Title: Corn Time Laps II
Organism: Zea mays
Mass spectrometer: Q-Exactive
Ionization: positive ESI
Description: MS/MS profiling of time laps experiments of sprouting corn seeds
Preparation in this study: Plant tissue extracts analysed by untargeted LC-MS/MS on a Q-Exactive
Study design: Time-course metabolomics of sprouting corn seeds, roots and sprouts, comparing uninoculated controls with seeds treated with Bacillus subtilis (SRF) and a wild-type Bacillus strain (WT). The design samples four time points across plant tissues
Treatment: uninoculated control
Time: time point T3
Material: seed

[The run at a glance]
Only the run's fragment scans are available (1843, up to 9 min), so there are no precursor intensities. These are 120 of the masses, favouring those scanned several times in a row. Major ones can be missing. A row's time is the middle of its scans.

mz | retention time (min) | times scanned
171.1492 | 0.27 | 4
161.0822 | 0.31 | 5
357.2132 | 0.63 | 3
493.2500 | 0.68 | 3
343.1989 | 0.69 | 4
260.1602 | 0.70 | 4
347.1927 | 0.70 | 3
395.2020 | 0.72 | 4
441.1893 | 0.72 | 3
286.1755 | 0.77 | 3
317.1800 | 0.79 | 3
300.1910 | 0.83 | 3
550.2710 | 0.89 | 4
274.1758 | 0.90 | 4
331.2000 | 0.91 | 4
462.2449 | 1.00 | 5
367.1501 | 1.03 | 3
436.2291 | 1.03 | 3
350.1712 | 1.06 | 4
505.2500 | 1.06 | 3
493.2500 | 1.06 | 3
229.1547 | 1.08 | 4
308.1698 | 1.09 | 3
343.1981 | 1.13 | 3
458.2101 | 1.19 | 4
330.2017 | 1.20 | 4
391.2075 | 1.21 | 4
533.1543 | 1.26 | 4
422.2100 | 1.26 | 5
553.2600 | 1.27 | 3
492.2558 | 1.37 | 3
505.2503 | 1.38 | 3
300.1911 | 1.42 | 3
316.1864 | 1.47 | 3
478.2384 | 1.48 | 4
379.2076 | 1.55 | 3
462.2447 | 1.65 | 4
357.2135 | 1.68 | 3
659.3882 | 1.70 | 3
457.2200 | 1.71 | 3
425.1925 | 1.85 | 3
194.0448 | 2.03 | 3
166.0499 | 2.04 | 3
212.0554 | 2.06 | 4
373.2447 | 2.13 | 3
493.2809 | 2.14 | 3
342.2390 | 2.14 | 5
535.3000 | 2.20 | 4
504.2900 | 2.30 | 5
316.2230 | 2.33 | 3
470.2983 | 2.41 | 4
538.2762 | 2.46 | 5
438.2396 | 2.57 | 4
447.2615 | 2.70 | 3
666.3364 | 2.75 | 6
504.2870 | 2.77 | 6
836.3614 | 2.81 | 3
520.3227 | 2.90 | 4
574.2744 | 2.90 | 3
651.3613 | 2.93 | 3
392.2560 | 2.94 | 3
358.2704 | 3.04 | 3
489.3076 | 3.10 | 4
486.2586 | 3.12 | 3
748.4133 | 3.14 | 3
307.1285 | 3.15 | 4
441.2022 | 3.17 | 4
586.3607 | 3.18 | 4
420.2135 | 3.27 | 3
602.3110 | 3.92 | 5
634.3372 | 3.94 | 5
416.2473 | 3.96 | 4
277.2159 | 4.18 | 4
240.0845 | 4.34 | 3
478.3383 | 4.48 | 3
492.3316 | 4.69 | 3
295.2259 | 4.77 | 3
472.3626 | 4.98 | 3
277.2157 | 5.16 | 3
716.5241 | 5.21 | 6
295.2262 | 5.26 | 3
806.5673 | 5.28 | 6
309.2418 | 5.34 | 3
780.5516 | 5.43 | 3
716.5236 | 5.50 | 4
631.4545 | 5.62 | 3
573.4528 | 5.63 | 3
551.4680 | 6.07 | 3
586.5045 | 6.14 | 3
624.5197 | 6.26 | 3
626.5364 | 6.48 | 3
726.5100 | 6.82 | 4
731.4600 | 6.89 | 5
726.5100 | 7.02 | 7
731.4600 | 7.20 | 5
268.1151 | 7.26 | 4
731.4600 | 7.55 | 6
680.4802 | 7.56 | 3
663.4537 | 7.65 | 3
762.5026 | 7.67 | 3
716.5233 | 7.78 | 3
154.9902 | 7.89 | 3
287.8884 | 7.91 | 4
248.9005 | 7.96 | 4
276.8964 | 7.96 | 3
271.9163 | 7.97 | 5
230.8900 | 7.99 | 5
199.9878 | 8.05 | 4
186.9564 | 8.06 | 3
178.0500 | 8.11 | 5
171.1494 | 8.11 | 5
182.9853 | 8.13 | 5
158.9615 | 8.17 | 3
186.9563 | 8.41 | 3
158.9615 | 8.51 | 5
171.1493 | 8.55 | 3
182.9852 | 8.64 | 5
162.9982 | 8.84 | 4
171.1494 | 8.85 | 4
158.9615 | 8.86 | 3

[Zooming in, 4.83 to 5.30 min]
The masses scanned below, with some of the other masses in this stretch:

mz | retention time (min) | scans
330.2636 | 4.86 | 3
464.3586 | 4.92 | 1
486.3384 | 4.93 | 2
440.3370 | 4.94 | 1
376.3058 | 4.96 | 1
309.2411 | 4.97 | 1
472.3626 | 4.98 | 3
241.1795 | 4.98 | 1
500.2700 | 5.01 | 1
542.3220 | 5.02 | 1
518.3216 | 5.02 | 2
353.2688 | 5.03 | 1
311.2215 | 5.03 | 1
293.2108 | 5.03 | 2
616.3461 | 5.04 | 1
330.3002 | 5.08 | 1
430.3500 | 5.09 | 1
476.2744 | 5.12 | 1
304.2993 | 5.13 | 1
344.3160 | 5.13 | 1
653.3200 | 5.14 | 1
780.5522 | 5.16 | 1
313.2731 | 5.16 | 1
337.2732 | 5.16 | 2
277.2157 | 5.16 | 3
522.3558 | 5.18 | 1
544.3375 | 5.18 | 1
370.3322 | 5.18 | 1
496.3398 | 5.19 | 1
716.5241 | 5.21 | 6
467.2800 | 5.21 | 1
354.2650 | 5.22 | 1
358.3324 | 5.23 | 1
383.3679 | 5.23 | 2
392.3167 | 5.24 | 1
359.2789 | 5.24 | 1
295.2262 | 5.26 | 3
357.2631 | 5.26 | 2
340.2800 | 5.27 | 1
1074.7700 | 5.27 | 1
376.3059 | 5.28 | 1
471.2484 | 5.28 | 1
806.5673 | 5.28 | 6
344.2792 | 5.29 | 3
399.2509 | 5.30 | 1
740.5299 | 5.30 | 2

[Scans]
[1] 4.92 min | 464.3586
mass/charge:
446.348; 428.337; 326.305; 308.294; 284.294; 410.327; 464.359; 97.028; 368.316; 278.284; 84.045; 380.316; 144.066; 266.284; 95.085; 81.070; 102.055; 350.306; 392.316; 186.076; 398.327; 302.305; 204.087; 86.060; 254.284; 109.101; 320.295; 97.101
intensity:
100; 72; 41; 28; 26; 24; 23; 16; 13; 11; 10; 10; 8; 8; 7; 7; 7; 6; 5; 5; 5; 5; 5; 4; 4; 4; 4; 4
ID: Likely formula C24H49NO7 ([M+H]+, ion C24H50NO7+). Confidence 0.99.
Peak assignments:
  81.070 C6H9+
  84.045 C4H6NO+
  86.060 C4H8NO+
  95.085 C7H11+
  97.028 C5H5O2+
  102.055 C4H8NO2+
  144.066 C6H10NO3+
  186.076 C8H12NO4+
  204.087 C8H14NO5+
  254.284 C17H36N+
  266.284 C18H36N+
  284.294 C18H38NO+
  302.305 C18H40NO2+
  326.305 C20H40NO2+
  350.306 C22H40NO2+
  368.316 C22H42NO3+
  380.316 C23H42NO3+
  392.316 C24H42NO3+
  398.327 C23H44NO4+
  410.327 C24H44NO4+ (3 H2O lost)
  428.337 C24H46NO5+ (2 H2O lost)
  446.348 C24H48NO6+ (H2O lost)
  464.359 C24H50NO7+ precursor

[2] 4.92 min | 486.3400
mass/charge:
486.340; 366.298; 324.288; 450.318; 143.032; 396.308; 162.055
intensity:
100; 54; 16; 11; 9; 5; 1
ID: Likely formula C24H49NO7 ([M+Na]+, ion C24H49NNaO7+). Confidence 0.96.
Peak assignments:
  143.032 C4H8NaO4+
  324.288 C18H39NNaO2+
  366.298 C20H41NNaO3+
  396.308 C21H43NNaO4+ (C3H6O3 lost)
  486.340 C24H49NNaO7+ precursor

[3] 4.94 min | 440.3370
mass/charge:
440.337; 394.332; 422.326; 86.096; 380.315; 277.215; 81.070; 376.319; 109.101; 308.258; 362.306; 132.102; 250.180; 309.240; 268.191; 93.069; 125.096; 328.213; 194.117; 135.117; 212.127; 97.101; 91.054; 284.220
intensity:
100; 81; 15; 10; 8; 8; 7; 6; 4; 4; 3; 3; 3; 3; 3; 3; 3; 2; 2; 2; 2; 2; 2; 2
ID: Ion formula C25H46NO5+; adduct and structure open. Confidence 1.00.
Peak assignments:
  81.070 C6H9+
  86.096 C5H12N+
  109.101 C8H13+
  277.215 C18H29O2+
  308.258 C19H34NO2+
  362.306 C23H40NO2+ (C2H6O3 lost)
  376.319 C24H42NO2+ (CH2O2 + H2O lost)
  380.315 C23H42NO3+ (C2H4O2 lost)
  394.332 C24H44NO3+ (CH2O2 lost)
  422.326 C25H44NO4+ (H2O lost)
  440.337 C25H46NO5+ precursor

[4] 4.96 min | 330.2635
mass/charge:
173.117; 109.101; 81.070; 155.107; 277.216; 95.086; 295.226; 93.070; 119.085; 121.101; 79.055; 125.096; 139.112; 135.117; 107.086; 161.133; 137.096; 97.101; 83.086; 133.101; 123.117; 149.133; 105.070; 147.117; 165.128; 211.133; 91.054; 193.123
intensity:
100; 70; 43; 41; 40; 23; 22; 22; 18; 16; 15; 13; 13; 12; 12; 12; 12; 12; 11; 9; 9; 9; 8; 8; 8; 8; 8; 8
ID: Likely formula C18H32O4 ([M+NH4]+, ion C18H36NO4+). Confidence 0.96.
Peak assignments:
  79.055 C6H7+
  81.070 C6H9+
  83.086 C6H11+
  91.054 C7H7+
  93.070 C7H9+
  95.086 C7H11+
  97.101 C7H13+
  105.070 C8H9+
  107.086 C8H11+
  109.101 C8H13+
  119.085 C9H11+
  121.101 C9H13+
  123.117 C9H15+
  125.096 C8H13O+
  133.101 C10H13+
  135.117 C10H15+
  137.096 C9H13O+
  139.112 C9H15O+
  147.117 C11H15+
  149.133 C11H17+
  155.107 C9H15O2+
  161.133 C12H17+
  165.128 C11H17O+
  173.117 C9H17O3+
  277.216 C18H29O2+ (2 H2O + NH3 lost)
  295.226 C18H31O3+ (H2O + NH3 lost)

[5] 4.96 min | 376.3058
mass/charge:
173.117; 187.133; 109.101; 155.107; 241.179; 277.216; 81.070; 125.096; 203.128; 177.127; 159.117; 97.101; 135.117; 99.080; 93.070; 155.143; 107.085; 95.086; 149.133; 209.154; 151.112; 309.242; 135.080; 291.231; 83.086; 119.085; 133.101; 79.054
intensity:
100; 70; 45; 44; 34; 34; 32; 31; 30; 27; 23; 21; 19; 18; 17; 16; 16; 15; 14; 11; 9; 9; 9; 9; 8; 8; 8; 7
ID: Likely formula C20H38O5 ([M+NH4]+, ion C20H42NO5+). Confidence 0.96.
Peak assignments:
  79.054 C6H7+
  81.070 C6H9+
  83.086 C6H11+
  93.070 C7H9+
  95.086 C7H11+
  97.101 C7H13+
  99.080 C6H11O+
  107.085 C8H11+
  109.101 C8H13+
  119.085 C9H11+
  125.096 C8H13O+
  133.101 C10H13+
  135.080 C9H11O+
  135.117 C10H15+
  149.133 C11H17+
  151.112 C10H15O+
  155.107 C9H15O2+
  155.143 C10H19O+
  159.117 C12H15+
  173.117 C9H17O3+
  177.127 C12H17O+
  187.133 C10H19O3+
  203.128 C10H19O4+
  277.216 C18H29O2+
  291.231 C19H31O2+
  309.242 C19H33O3+

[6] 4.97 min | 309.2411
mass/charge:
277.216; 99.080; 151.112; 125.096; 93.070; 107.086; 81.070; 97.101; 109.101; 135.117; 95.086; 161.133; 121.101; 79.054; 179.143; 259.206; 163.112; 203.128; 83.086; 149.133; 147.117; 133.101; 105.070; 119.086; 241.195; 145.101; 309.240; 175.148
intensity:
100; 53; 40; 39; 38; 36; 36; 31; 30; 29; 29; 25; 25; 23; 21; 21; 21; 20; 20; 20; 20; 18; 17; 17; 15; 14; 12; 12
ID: Ion formula C19H33O3+; adduct and structure open. Confidence 1.00.
Peak assignments:
  79.054 C6H7+
  81.070 C6H9+
  83.086 C6H11+
  93.070 C7H9+
  95.086 C7H11+
  97.101 C7H13+
  99.080 C6H11O+
  105.070 C8H9+
  107.086 C8H11+
  109.101 C8H13+
  119.086 C9H11+
  121.101 C9H13+
  125.096 C8H13O+
  133.101 C10H13+
  135.117 C10H15+
  145.101 C11H13+
  147.117 C11H15+
  149.133 C11H17+
  151.112 C10H15O+
  161.133 C12H17+
  163.112 C11H15O+
  175.148 C13H19+
  179.143 C12H19O+
  241.195 C18H25+
  259.206 C18H27O+
  277.216 C18H29O2+ (CH4O lost)
  309.240 C19H33O3+ precursor

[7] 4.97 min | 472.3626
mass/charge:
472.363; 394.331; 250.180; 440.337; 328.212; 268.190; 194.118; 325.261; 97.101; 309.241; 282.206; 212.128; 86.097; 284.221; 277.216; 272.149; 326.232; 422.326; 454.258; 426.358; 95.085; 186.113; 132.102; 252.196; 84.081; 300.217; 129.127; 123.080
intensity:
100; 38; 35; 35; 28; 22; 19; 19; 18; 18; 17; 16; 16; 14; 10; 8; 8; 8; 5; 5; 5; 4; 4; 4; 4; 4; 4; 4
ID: Likely formula C26H49NO6 ([M+H]+, ion C26H50NO6+). Confidence 0.78.
Peak assignments:
  84.081 C5H10N+
  86.097 C5H12N+
  95.085 C7H11+
  97.101 C7H13+
  123.080 C8H11O+
  129.127 C8H17O+
  132.102 C6H14NO2+
  186.113 C9H16NO3+
  194.118 C11H16NO2+
  212.128 C11H18NO3+
  250.180 C15H24NO2+
  252.196 C15H26NO2+
  268.190 C15H26NO3+
  272.149 C13H22NO5+
  282.206 C16H28NO3+
  284.221 C16H30NO3+
  300.217 C16H30NO4+
  309.241 C19H33O3+
  326.232 C18H32NO4+
  328.212 C17H30NO5+
  394.331 C24H44NO3+ (C2H6O3 lost)
  422.326 C25H44NO4+
  426.358 C25H48NO4+ (CH2O2 lost)
  440.337 C25H46NO5+ (CH4O lost)
  472.363 C26H50NO6+ precursor

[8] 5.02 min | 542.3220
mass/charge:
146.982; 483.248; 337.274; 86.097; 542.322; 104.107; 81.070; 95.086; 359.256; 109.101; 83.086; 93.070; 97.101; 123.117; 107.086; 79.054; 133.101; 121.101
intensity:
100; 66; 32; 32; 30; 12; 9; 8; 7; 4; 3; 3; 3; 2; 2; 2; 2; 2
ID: Likely formula C26H50NO7P ([M+Na]+, ion C26H50NNaO7P+). Confidence 0.98. Class: Glycerophospholipids.
Peak assignments:
  81.070 C6H9+
  86.097 C5H12N+
  95.086 C7H11+
  104.107 C5H14NO+
  146.982 C2H5NaO4P+
  337.274 C21H37O3+
  483.248 C23H41NaO7P+ (C3H9N lost)
  542.322 C26H50NNaO7P+ precursor

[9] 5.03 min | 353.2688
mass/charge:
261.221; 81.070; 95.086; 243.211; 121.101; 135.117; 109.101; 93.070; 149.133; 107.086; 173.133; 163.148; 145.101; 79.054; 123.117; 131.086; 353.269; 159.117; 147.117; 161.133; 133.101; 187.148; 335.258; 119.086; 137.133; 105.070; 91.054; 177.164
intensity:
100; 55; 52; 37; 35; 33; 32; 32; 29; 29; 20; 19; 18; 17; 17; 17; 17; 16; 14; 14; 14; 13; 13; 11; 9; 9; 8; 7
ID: Ion formula C21H37O4+; adduct and structure open. Confidence 1.00.
Peak assignments:
  79.054 C6H7+
  81.070 C6H9+
  91.054 C7H7+
  93.070 C7H9+
  95.086 C7H11+
  105.070 C8H9+
  107.086 C8H11+
  109.101 C8H13+
  119.086 C9H11+
  121.101 C9H13+
  123.117 C9H15+
  131.086 C10H11+
  133.101 C10H13+
  135.117 C10H15+
  137.133 C10H17+
  145.101 C11H13+
  147.117 C11H15+
  149.133 C11H17+
  159.117 C12H15+
  161.133 C12H17+
  163.148 C12H19+
  173.133 C13H17+
  177.164 C13H21+
  187.148 C14H19+
  243.211 C18H27+
  261.221 C18H29O+ (C3H8O3 lost)
  335.258 C21H35O3+ (H2O lost)
  353.269 C21H37O4+ precursor

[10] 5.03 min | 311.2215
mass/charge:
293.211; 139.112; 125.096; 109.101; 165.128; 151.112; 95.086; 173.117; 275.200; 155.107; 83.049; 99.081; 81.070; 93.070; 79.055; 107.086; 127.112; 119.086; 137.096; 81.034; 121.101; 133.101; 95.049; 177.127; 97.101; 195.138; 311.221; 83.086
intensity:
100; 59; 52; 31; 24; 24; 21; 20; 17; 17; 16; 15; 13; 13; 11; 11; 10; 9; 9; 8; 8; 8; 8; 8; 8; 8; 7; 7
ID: Ion formula C18H31O4+; adduct and structure open. Confidence 1.00.
Peak assignments:
  79.055 C6H7+
  81.034 C5H5O+
  81.070 C6H9+
  83.049 C5H7O+
  83.086 C6H11+
  93.070 C7H9+
  95.049 C6H7O+
  95.086 C7H11+
  97.101 C7H13+
  99.081 C6H11O+
  107.086 C8H11+
  109.101 C8H13+
  119.086 C9H11+
  121.101 C9H13+
  125.096 C8H13O+
  127.112 C8H15O+
  133.101 C10H13+
  137.096 C9H13O+
  139.112 C9H15O+
  151.112 C10H15O+
  155.107 C9H15O2+
  165.128 C11H17O+
  173.117 C9H17O3+
  177.127 C12H17O+
  195.138 C12H19O2+
  275.200 C18H27O2+ (2 H2O lost)
  293.211 C18H29O3+ (H2O lost)
  311.221 C18H31O4+ precursor

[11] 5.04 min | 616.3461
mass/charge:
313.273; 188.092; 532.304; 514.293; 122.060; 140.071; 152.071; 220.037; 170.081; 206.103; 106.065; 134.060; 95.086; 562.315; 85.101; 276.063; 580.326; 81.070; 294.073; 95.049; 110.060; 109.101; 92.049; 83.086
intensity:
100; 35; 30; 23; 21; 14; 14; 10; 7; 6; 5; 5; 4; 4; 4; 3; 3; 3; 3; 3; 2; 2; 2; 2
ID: Likely formula C27H54NO12P ([M+H]+, ion C27H55NO12P+). Confidence 0.95. Class: Glycerophospholipids.
Structure candidates for C27H54NO12P [M+H]+, most likely first:
  24% CCCCCCCCCCCCCCCC(=O)OCC(O)COP(=O)(O)OCCNCC1(O)OCC(O)C(O)C1O
  9% CCCCCCCCCCCCCCCC(=O)OC(CO)COP(=O)(O)OCCNCC1(O)OCC(O)C(O)C1O
  67% not listed
Peak assignments:
  95.086 C7H11+
  106.065 C7H8N+
  122.060 C7H8NO+
  134.060 C8H8NO+
  140.071 C7H10NO2+
  152.071 C8H10NO2+
  170.081 C8H12NO3+
  188.092 C8H14NO4+
  206.103 C8H16NO5+
  220.037 C7H11NO5P+
  313.273 C19H37O3+
  514.293 C26H45NO7P+
  532.304 C26H47NO8P+

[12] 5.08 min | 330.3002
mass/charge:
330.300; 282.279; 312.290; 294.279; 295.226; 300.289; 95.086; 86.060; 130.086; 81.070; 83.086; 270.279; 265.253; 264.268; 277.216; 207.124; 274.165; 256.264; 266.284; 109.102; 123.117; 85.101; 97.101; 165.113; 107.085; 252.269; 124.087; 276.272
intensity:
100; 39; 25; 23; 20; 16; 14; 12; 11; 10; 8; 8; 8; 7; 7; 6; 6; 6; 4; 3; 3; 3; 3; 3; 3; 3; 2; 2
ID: Ion formula C19H40NO3+; adduct and structure open. Confidence 0.99.
Peak assignments:
  81.070 C6H9+
  83.086 C6H11+
  85.101 C6H13+
  86.060 C4H8NO+
  95.086 C7H11+
  97.101 C7H13+
  107.085 C8H11+
  109.102 C8H13+
  123.117 C9H15+
  130.086 C6H12NO2+
  252.269 C17H34N+ (C2H6O3 lost)
  256.264 C16H34NO+ (C3H6O2 lost)
  264.268 C18H34N+
  265.253 C18H33O+
  266.284 C18H36N+ (CH2O2 + H2O lost)
  270.279 C17H36NO+ (C2H4O2 lost)
  282.279 C18H36NO+ (CH4O2 lost)
  294.279 C19H36NO+ (2 H2O lost)
  300.289 C18H38NO2+ (CH2O lost)
  312.290 C19H38NO2+ (H2O lost)
  330.300 C19H40NO3+ precursor

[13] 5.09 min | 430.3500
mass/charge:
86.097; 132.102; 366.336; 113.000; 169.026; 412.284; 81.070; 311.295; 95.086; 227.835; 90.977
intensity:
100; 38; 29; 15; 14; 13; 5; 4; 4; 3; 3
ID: Likely formula C24H47NO5 ([M+H]+, ion C24H48NO5+). Confidence 0.98.
Structure candidates for C24H47NO5 [M+H]+, most likely first:
  13% CCCCCCCCC(O)C(O)CCCCCCCC(=O)NC(CC(C)C)C(=O)O (in silico)
  5% CCCCCCCCC(O)C(O)CCCCCCCC(=O)NC(C(=O)O)C(C)CC (in silico)
  82% not listed
Peak assignments:
  81.070 C6H9+
  86.097 C5H12N+
  95.086 C7H11+
  132.102 C6H14NO2+
  311.295 C20H39O2+
  366.336 C23H44NO2+ (CH2O2 + H2O lost)

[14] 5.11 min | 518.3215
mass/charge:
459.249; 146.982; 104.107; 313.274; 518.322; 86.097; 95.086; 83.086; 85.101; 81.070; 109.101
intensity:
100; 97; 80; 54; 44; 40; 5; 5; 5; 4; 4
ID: C24H50NO7P, seen as [M+Na]+: LPC 16:0.
Peak assignments:
  81.070 C6H9+
  83.086 C6H11+
  85.101 C6H13+
  86.097 C5H12N+
  95.086 C7H11+
  104.107 C5H14NO+
  109.101 C8H13+
  146.982 C2H5NaO4P+
  313.274 C19H37O3+
  459.249 C21H41NaO7P+ (C3H9N lost)
  518.322 C24H50NNaO7P+ precursor

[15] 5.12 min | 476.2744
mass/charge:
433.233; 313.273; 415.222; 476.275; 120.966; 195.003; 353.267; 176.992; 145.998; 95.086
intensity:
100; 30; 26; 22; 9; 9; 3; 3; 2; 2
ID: Lipid LPE 16:0 (C21H44NO7P, [M+Na]+), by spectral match.
Peak assignments:
  95.086 C7H11+
  145.998 C2H6NNaO3P+
  176.992 C3H7NaO5P+
  195.003 C3H9NaO6P+
  313.273 C19H37O3+
  353.267 C19H38NaO4+
  415.222 C19H37NaO6P+ (C2H7NO lost)
  433.233 C19H39NaO7P+ (C2H5N lost)
  476.275 C21H44NNaO7P+ precursor

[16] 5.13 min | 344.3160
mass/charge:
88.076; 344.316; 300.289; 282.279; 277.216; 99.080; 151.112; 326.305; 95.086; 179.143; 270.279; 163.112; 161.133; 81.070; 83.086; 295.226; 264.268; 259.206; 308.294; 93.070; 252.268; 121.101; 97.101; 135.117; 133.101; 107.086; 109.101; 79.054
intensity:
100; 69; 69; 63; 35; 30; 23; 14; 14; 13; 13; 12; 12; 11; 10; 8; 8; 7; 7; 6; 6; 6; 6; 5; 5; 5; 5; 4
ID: Ion formula C20H42NO3+; adduct and structure open. Confidence 0.99.
Peak assignments:
  79.054 C6H7+
  81.070 C6H9+
  83.086 C6H11+
  88.076 C4H10NO+
  93.070 C7H9+
  95.086 C7H11+
  97.101 C7H13+
  99.080 C6H11O+
  107.086 C8H11+
  109.101 C8H13+
  121.101 C9H13+
  133.101 C10H13+
  135.117 C10H15+
  151.112 C10H15O+
  161.133 C12H17+
  163.112 C11H15O+
  179.143 C12H19O+
  252.268 C17H34N+ (C3H8O3 lost)
  264.268 C18H34N+
  270.279 C17H36NO+ (C3H6O2 lost)
  282.279 C18H36NO+ (C2H6O2 lost)
  300.289 C18H38NO2+ (C2H4O lost)
  308.294 C20H38NO+ (2 H2O lost)
  326.305 C20H40NO2+ (H2O lost)
  344.316 C20H42NO3+ precursor

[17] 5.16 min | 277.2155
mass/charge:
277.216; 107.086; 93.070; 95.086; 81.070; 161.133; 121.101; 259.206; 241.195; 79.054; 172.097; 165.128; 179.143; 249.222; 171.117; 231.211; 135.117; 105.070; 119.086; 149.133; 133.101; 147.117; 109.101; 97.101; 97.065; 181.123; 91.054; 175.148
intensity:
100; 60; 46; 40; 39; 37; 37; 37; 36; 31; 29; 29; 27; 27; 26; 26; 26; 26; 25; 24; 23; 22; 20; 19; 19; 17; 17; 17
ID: Ion formula C18H29O2+; adduct and structure open. May be an in-source fragment. Confidence 1.00.
Peak assignments:
  79.054 C6H7+
  81.070 C6H9+
  91.054 C7H7+
  93.070 C7H9+
  95.086 C7H11+
  97.065 C6H9O+
  97.101 C7H13+
  105.070 C8H9+
  107.086 C8H11+
  109.101 C8H13+
  119.086 C9H11+
  121.101 C9H13+
  133.101 C10H13+
  135.117 C10H15+
  147.117 C11H15+
  149.133 C11H17+
  161.133 C12H17+
  165.128 C11H17O+
  175.148 C13H19+
  179.143 C12H19O+ (C6H10O lost)
  181.123 C11H17O2+ (C7H12 lost)
  231.211 C17H27+ (CH2O2 lost)
  241.195 C18H25+ (2 H2O lost)
  249.222 C17H29O+ (CO lost)
  259.206 C18H27O+ (H2O lost)
  277.216 C18H29O2+ precursor

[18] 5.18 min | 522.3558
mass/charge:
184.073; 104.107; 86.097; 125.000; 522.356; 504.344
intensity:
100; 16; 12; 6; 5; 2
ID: lysophosphatidylcholine; LPC 18:1; C26H52NO7P; [M+H]+.
Peak assignments:
  86.097 C5H12N+
  104.107 C5H14NO+
  125.000 C2H6O4P+
  184.073 C5H15NO4P+
  522.356 C26H53NO7P+ precursor

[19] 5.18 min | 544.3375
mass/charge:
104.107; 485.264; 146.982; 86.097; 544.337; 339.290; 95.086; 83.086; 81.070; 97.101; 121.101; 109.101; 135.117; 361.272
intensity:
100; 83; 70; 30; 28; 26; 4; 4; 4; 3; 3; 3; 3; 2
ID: Appears at about the same time as scan 18, and the two masses fit one molecule, C26H52NO7P, as [M+H]+ there and [M+Na]+ here. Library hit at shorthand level: LPC 18:1 | C26H52NO7P | [M+Na]+.
Peak assignments:
  81.070 C6H9+
  83.086 C6H11+
  86.097 C5H12N+
  95.086 C7H11+
  97.101 C7H13+
  104.107 C5H14NO+
  109.101 C8H13+
  135.117 C10H15+
  146.982 C2H5NaO4P+
  339.290 C21H39O3+
  485.264 C23H43NaO7P+ (C3H9N lost)
  544.337 C26H52NNaO7P+ precursor

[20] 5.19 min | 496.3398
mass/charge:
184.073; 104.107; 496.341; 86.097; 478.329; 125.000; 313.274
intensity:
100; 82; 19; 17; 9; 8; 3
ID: Lipid: LPC 16:0 (C24H50NO7P, [M+H]+).
Peak assignments:
  86.097 C5H12N+
  104.107 C5H14NO+
  125.000 C2H6O4P+
  184.073 C5H15NO4P+
  478.329 C24H49NO6P+ (H2O lost)
  496.341 C24H51NO7P+ precursor

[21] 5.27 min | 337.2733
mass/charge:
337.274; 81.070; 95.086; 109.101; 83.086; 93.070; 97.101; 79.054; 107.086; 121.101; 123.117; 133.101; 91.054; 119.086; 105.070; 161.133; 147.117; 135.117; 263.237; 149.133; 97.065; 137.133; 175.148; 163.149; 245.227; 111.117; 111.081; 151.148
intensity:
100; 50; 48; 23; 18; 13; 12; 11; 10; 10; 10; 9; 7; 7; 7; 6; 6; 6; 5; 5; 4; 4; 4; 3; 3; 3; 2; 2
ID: Ion formula C21H37O3+; adduct and structure open. Confidence 1.00.
Peak assignments:
  79.054 C6H7+
  81.070 C6H9+
  83.086 C6H11+
  91.054 C7H7+
  93.070 C7H9+
  95.086 C7H11+
  97.065 C6H9O+
  97.101 C7H13+
  105.070 C8H9+
  107.086 C8H11+
  109.101 C8H13+
  111.081 C7H11O+
  111.117 C8H15+
  119.086 C9H11+
  121.101 C9H13+
  123.117 C9H15+
  133.101 C10H13+
  135.117 C10H15+
  137.133 C10H17+
  147.117 C11H15+
  149.133 C11H17+
  151.148 C11H19+
  161.133 C12H17+
  163.149 C12H19+
  175.148 C13H19+
  245.227 C18H29+ (C3H8O3 lost)
  263.237 C18H31O+ (C3H6O2 lost)
  337.274 C21H37O3+ precursor

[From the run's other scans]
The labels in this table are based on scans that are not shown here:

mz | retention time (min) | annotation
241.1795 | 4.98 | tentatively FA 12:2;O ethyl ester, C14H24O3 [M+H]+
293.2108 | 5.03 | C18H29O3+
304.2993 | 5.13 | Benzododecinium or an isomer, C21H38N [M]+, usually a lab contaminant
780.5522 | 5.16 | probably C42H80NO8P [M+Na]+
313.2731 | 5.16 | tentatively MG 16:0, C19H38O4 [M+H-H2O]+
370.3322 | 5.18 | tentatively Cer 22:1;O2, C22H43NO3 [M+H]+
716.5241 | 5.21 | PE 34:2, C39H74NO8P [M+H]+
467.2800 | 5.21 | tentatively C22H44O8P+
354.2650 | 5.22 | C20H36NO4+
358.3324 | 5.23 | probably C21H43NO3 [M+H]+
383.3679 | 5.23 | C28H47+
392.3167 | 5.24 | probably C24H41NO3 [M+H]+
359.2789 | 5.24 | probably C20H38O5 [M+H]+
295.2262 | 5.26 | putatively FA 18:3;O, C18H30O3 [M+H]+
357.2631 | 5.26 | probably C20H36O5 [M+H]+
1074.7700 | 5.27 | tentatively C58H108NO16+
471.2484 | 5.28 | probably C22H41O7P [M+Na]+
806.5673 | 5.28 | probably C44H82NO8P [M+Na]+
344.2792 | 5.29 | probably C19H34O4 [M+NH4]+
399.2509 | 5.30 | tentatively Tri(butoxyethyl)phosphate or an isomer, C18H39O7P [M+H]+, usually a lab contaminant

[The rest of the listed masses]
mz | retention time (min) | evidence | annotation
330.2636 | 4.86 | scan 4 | probably C18H32O4 [M+NH4]+
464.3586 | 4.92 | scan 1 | probably C24H49NO7 [M+H]+
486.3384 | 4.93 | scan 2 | probably C24H49NO7 [M+Na]+
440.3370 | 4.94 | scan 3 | C25H46NO5+
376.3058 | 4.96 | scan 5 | probably C20H38O5 [M+NH4]+
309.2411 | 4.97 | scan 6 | C19H33O3+
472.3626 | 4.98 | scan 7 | probably C26H49NO6 [M+H]+
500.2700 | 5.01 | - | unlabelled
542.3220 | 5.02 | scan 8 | probably C26H50NO7P [M+Na]+
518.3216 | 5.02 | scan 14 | putatively LPC 16:0, C24H50NO7P [M+Na]+
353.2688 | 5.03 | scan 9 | C21H37O4+
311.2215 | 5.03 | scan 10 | C18H31O4+
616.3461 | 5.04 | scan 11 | probably C27H54NO12P [M+H]+
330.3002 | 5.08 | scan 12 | C19H40NO3+
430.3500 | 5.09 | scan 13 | probably C24H47NO5 [M+H]+
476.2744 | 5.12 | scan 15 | putatively LPE 16:0, C21H44NO7P [M+Na]+
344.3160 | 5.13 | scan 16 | C20H42NO3+
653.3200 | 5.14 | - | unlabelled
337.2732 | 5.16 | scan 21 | C21H37O3+
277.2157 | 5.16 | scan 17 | C18H29O2+
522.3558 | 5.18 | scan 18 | LPC 18:1, C26H52NO7P [M+H]+
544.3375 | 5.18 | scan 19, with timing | probably [M+Na]+ of the molecule that gives 522.3558 (LPC 18:1)
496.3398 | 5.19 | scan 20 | LPC 16:0, C24H50NO7P [M+H]+
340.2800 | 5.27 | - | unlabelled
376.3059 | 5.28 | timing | probably [M+NH4]+ of the molecule that gives 359.2789 (C20H38O5)
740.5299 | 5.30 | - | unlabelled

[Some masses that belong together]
- At 5.18 min, 2 masses probably come from one molecule, LPC 18:1 (C26H52NO7P): 522.3558 [M+H]+ and 544.3375 [M+Na]+.
- At 5.24 min, 2 masses probably come from one molecule, C20H38O5: 359.2789 [M+H]+ and 376.3059 [M+NH4]+.